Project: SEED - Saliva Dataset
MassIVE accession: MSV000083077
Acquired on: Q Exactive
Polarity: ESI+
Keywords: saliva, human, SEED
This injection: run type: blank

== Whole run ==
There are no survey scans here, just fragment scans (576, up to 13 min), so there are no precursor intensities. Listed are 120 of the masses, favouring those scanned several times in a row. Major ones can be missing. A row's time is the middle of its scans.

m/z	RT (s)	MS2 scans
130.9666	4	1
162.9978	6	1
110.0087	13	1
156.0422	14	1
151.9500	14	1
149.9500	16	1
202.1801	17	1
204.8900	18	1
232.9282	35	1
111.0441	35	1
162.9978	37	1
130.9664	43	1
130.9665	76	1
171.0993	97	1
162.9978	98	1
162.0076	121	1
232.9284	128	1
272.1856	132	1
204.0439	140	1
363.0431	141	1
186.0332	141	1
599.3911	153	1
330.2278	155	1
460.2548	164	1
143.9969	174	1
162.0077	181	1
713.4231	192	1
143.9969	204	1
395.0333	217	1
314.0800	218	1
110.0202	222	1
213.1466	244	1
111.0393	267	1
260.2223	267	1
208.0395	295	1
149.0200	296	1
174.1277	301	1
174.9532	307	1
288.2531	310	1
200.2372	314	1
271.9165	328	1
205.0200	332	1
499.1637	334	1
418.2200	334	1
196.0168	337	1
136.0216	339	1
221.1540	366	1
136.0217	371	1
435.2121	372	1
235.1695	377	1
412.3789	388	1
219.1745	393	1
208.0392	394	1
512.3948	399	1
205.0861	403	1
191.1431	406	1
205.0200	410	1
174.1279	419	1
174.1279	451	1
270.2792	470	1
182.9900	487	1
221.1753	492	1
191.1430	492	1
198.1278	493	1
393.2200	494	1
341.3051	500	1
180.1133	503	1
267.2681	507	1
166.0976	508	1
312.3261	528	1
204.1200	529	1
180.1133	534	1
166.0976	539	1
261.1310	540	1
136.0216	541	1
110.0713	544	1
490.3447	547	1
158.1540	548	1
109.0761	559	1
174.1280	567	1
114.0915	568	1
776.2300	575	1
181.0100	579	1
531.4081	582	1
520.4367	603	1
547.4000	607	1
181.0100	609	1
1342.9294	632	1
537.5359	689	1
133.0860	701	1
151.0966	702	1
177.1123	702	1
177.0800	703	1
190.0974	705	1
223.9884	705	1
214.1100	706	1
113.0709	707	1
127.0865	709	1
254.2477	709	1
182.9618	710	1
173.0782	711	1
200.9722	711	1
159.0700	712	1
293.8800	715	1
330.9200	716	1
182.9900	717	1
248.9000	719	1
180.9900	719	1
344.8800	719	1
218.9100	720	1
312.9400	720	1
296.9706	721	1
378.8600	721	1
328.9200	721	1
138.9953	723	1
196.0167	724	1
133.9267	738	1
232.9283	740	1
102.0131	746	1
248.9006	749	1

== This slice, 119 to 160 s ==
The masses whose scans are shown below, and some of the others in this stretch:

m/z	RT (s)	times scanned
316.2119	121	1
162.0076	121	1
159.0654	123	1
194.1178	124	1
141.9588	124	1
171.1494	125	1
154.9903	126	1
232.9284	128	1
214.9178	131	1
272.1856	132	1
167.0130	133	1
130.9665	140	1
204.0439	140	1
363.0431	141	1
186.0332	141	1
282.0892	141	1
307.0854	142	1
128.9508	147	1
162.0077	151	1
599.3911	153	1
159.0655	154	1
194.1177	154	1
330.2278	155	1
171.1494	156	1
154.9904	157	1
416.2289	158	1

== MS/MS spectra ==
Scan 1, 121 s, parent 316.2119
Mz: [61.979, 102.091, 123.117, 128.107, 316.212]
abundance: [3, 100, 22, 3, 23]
Ion C16H30NO5+, likely [M+H]+ of C16H29NO5; structure open. A better scan would help confirm this. Confidence 0.84.
Fragment ions: 102.091 = C5H12NO+; 123.117 = C9H15+; 316.212 = precursor
Structure candidates for C16H29NO5 [M+H]+, most likely first: COC(=O)CCC(=O)OCCN1C(C)(C)CC(O)CC1(C)C (0.09); CC1(C)CC(OC(=O)CCCC(=O)O)CC(C)(C)N1CCO (in silico) (0.03); other (0.88)

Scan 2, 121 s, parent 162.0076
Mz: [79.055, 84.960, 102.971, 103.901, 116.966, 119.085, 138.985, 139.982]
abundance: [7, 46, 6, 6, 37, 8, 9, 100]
Likely inorganic or metal-containing ion. Confidence 0.80.

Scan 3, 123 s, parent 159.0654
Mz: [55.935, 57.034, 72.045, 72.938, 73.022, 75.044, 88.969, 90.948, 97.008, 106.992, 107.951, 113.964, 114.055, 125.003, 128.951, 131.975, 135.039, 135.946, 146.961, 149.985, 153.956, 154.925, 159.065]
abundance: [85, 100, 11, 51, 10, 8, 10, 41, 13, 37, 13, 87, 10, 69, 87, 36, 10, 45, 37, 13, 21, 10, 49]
Tentative composition C7H11O4+. A better scan would help confirm this. Much of the strong signal is not assigned to this ion.

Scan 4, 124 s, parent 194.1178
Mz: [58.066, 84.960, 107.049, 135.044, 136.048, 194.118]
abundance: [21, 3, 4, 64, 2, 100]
Tentatively (4-carboxyphenyl)methyl-trimethylazanium, C[N+](C)(C)Cc1ccc(C(=O)O)cc1 (C11H16NO2, [M]+). Confidence 0.58.
Fragment ions: 58.066 = C3H8N+; 107.049 = C7H7O+ loss of C4H9NO; 135.044 = C8H7O2+ loss of C3H9N; 194.118 = precursor
Structure candidates for C11H16NO2 [M]+, most likely first: (4-carboxyphenyl)methyl-trimethylazanium, C[N+](C)(C)Cc1ccc(C(=O)O)cc1 (0.58); (3-carboxyphenyl)methyl-trimethylazanium, C[N+](C)(C)Cc1cccc(C(=O)O)c1 (0.06); other (0.36)

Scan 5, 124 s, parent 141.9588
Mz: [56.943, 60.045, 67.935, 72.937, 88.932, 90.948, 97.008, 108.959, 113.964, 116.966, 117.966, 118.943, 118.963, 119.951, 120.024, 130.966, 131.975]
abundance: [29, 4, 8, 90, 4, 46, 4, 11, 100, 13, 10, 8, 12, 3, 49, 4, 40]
Likely inorganic or metal-containing ion. Confidence 0.80.

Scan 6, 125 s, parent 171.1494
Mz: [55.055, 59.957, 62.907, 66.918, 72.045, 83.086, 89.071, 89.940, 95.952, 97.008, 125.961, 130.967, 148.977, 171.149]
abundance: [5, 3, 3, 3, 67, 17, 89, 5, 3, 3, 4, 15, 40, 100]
Ion C9H19N2O+, likely [M+H]+ of C9H18N2O; structure open. Confidence 0.88.
Fragment ions: 55.055 = C4H7+; 72.045 = C3H6NO+ loss of C6H13N; 83.086 = C6H11+ loss of C3H8N2O; 89.071 = C3H9N2O+ loss of C6H10; 171.149 = precursor
Structure candidates for C9H18N2O [M+H]+, most likely first: 3-Cyclohexyl-1,1-dimethylurea, CN(C)C(=O)NC1CCCCC1 (0.49); other (0.51)

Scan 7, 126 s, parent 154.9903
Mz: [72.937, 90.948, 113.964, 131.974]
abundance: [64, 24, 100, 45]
Likely inorganic or metal-containing ion. Confidence 0.80.

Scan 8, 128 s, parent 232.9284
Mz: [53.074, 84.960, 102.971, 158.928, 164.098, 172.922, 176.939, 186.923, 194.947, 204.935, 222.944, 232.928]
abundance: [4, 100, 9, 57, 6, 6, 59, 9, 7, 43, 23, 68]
Likely inorganic or metal-containing ion. Confidence 0.80.

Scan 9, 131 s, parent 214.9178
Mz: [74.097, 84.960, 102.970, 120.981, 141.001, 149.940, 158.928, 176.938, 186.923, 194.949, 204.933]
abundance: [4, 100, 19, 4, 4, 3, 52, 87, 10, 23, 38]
Likely inorganic or metal-containing ion. Confidence 0.80.

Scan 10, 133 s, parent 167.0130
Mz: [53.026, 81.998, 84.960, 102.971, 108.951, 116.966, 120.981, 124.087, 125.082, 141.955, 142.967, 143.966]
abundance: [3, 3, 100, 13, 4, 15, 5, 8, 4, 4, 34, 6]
Likely inorganic or metal-containing ion. A better scan would help confirm this. Confidence 0.78.

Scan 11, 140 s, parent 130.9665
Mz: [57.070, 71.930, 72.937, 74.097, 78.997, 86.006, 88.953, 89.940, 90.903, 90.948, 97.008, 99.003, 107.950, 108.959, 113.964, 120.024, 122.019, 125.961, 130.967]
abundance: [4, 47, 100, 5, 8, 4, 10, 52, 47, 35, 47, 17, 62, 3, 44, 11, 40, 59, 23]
Reads as iron adduct ion (FeC2H5NO2+). Confidence 0.97.

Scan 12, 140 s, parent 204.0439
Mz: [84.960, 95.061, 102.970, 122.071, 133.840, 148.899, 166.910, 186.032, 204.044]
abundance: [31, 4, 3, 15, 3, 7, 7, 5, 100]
The ion is C6H10N3O3S+. This ion alone may not settle the call.

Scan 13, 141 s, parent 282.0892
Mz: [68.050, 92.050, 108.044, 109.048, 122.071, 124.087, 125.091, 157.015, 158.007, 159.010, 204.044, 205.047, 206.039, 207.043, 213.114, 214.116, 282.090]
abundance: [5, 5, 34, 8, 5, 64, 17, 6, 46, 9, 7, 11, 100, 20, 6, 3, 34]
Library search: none. No formula scored well.

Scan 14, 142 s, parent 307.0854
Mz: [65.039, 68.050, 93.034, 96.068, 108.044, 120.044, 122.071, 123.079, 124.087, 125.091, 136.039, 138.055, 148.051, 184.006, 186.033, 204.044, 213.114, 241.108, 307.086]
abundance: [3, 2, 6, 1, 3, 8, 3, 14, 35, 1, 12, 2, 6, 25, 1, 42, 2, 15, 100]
Likely Cc1cc(C)nc(NS(=O)(=O)c2ccc(NC=O)cc2)n1 (C13H14N4O3S, [M+H]+). Confidence 0.73. Class: Benzene and substituted derivatives.
Fragment ions: 65.039 = C5H5+; 68.050 = C4H6N+; 93.034 = C6H5O+; 108.044 = C6H6NO+; 120.044 = C7H6NO+; 122.071 = C6H8N3+; 123.079 = C6H9N3+•; 124.087 = C6H10N3+; 136.039 = C7H6NO2+; 138.055 = C7H8NO2+; 148.051 = C7H6N3O+; 184.006 = C7H6NO3S+; 204.044 = C6H10N3O3S+; 213.114 = C12H13N4+ loss of CH2O3S; 241.108 = C13H13N4O+ loss of H2O2S; 307.086 = precursor
Structure candidates for C13H14N4O3S [M+H]+, most likely first: Cc1cc(C)nc(NS(=O)(=O)c2ccc(NC=O)cc2)n1 (0.73); other (0.27)

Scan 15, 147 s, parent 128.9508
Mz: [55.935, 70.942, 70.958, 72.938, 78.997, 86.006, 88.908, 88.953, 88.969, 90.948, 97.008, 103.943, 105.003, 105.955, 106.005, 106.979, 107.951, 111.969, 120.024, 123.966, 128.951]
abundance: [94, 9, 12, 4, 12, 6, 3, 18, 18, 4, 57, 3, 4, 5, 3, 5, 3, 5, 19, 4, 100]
Likely inorganic or metal-containing ion. Confidence 0.80.

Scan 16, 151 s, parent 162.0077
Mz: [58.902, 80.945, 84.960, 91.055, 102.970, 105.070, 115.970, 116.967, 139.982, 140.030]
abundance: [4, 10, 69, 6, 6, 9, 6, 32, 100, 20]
Likely inorganic or metal-containing ion. Confidence 0.80.

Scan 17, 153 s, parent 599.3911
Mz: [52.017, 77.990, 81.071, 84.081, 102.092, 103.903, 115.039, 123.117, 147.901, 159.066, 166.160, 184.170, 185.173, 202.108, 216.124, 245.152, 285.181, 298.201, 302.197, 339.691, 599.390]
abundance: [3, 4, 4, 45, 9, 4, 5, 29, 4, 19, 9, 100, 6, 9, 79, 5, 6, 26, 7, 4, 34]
Tentative composition C31H55N2O9+. Confidence 0.67.
Fragment ions: 81.071 = C6H9+; 84.081 = C5H10N+; 102.092 = C5H12NO+; 115.039 = C5H7O3+; 123.117 = C9H15+; 159.066 = C7H11O4+; 166.160 = C11H20N+; 184.170 = C11H22NO+; 202.108 = C9H16NO4+; 216.124 = C10H18NO4+; 285.181 = C14H25N2O4+; 298.201 = C16H28NO4+; 302.197 = C15H28NO5+; 599.390 = precursor

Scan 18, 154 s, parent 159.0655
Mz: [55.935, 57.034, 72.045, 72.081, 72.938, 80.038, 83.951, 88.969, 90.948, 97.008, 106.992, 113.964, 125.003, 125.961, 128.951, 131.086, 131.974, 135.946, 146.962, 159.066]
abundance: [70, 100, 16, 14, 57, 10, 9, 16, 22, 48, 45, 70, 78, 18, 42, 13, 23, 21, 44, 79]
Tentative composition C7H11O4+. A better scan would help confirm this. Much of the strong signal is not assigned to this ion.

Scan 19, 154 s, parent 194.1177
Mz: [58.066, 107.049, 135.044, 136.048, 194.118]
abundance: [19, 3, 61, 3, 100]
Tentatively (4-carboxyphenyl)methyl-trimethylazanium, C[N+](C)(C)Cc1ccc(C(=O)O)cc1 (C11H16NO2, [M]+). Confidence 0.58.
Fragment ions: 58.066 = C3H8N+; 107.049 = C7H7O+ loss of C4H9NO; 135.044 = C8H7O2+ loss of C3H9N; 194.118 = precursor
Structure candidates for C11H16NO2 [M]+, most likely first: (4-carboxyphenyl)methyl-trimethylazanium, C[N+](C)(C)Cc1ccc(C(=O)O)cc1 (0.58); (3-carboxyphenyl)methyl-trimethylazanium, C[N+](C)(C)Cc1cccc(C(=O)O)c1 (0.06); other (0.36)

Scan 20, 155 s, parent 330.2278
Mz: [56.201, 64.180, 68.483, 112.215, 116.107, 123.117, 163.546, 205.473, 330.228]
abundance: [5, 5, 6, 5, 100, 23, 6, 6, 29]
Tentative composition C17H32NO5+. A better scan would help confirm this. Confidence 0.84.
Fragment ions: 116.107 = C6H14NO+; 123.117 = C9H15+; 330.228 = precursor

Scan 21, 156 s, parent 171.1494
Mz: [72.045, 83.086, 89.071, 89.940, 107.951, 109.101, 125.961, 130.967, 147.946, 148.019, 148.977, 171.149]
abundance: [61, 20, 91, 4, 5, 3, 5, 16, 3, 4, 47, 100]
Ion C9H19N2O+, likely [M+H]+ of C9H18N2O; structure open. Confidence 0.88.
Fragment ions: 72.045 = C3H6NO+ loss of C6H13N; 83.086 = C6H11+ loss of C3H8N2O; 89.071 = C3H9N2O+ loss of C6H10; 171.149 = precursor
Structure candidates for C9H18N2O [M+H]+, most likely first: 3-Cyclohexyl-1,1-dimethylurea, CN(C)C(=O)NC1CCCCC1 (0.49); other (0.51)

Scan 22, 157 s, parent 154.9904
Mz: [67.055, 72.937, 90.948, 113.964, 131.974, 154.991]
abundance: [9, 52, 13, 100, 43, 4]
Likely inorganic or metal-containing ion. Confidence 0.80.

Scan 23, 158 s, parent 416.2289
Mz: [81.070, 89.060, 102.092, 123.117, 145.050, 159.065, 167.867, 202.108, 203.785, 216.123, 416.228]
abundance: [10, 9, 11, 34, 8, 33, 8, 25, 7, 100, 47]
Ion C20H34NO8+, likely [M+H]+ of C20H33NO8; structure open. Confidence 0.78.
Fragment ions: 81.070 = C6H9+; 89.060 = C4H9O2+; 102.092 = C5H12NO+; 123.117 = C9H15+; 145.050 = C6H9O4+; 159.065 = C7H11O4+; 202.108 = C9H16NO4+; 216.123 = C10H18NO4+; 416.228 = precursor
Structure candidates for C20H33NO8 [M+H]+, most likely first: COC(=O)CCC(=O)OCCN1C(C)(C)CC(OC(=O)CCC(=O)O)CC1(C)C (in silico) (0.13); other (0.87)

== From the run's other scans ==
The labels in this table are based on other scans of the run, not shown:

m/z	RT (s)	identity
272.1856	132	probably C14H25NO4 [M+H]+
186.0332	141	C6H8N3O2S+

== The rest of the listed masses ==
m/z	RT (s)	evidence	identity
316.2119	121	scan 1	probably C16H29NO5 [M+H]+
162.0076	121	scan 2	probably an inorganic or metal-containing ion
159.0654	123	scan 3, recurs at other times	tentatively C7H11O4+ (the spectrum may be mixed) (perhaps background, or a peak's tail)
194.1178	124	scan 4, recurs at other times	tentatively (4-carboxyphenyl)methyl-trimethylazanium, C11H16NO2 [M]+, usually a lab contaminant (perhaps background, or a peak's tail)
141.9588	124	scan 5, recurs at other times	probably an inorganic or metal-containing ion (perhaps background, or a peak's tail)
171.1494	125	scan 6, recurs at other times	probably C9H18N2O [M+H]+ (perhaps background, or a peak's tail)
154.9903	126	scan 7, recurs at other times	probably an inorganic or metal-containing ion (perhaps background, or a peak's tail)
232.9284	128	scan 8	probably an inorganic or metal-containing ion
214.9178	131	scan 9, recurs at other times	probably an inorganic or metal-containing ion (perhaps background, or a peak's tail)
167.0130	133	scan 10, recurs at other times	probably an inorganic or metal-containing ion (perhaps background, or a peak's tail)
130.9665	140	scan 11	probably an iron adduct ion
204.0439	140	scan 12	probably C6H10N3O3S+
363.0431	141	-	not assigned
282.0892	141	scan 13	not assigned
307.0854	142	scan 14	likely Cc1cc(C)nc(NS(=O)(=O)c2ccc(NC=O)cc2)n1, C13H14N4O3S [M+H]+
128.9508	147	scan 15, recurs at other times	probably an inorganic or metal-containing ion (perhaps background, or a peak's tail)
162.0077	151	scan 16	probably an inorganic or metal-containing ion
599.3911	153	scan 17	tentatively C31H55N2O9+
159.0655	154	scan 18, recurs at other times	tentatively C7H11O4+ (the spectrum may be mixed) (perhaps background, or a peak's tail)
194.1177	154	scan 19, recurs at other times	tentatively (4-carboxyphenyl)methyl-trimethylazanium, C11H16NO2 [M]+, usually a lab contaminant (perhaps background, or a peak's tail)
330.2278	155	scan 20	tentatively C17H32NO5+
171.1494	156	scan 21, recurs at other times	probably C9H18N2O [M+H]+ (perhaps background, or a peak's tail)
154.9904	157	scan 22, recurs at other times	probably an inorganic or metal-containing ion (perhaps background, or a peak's tail)
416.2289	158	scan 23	probably C20H33NO8 [M+H]+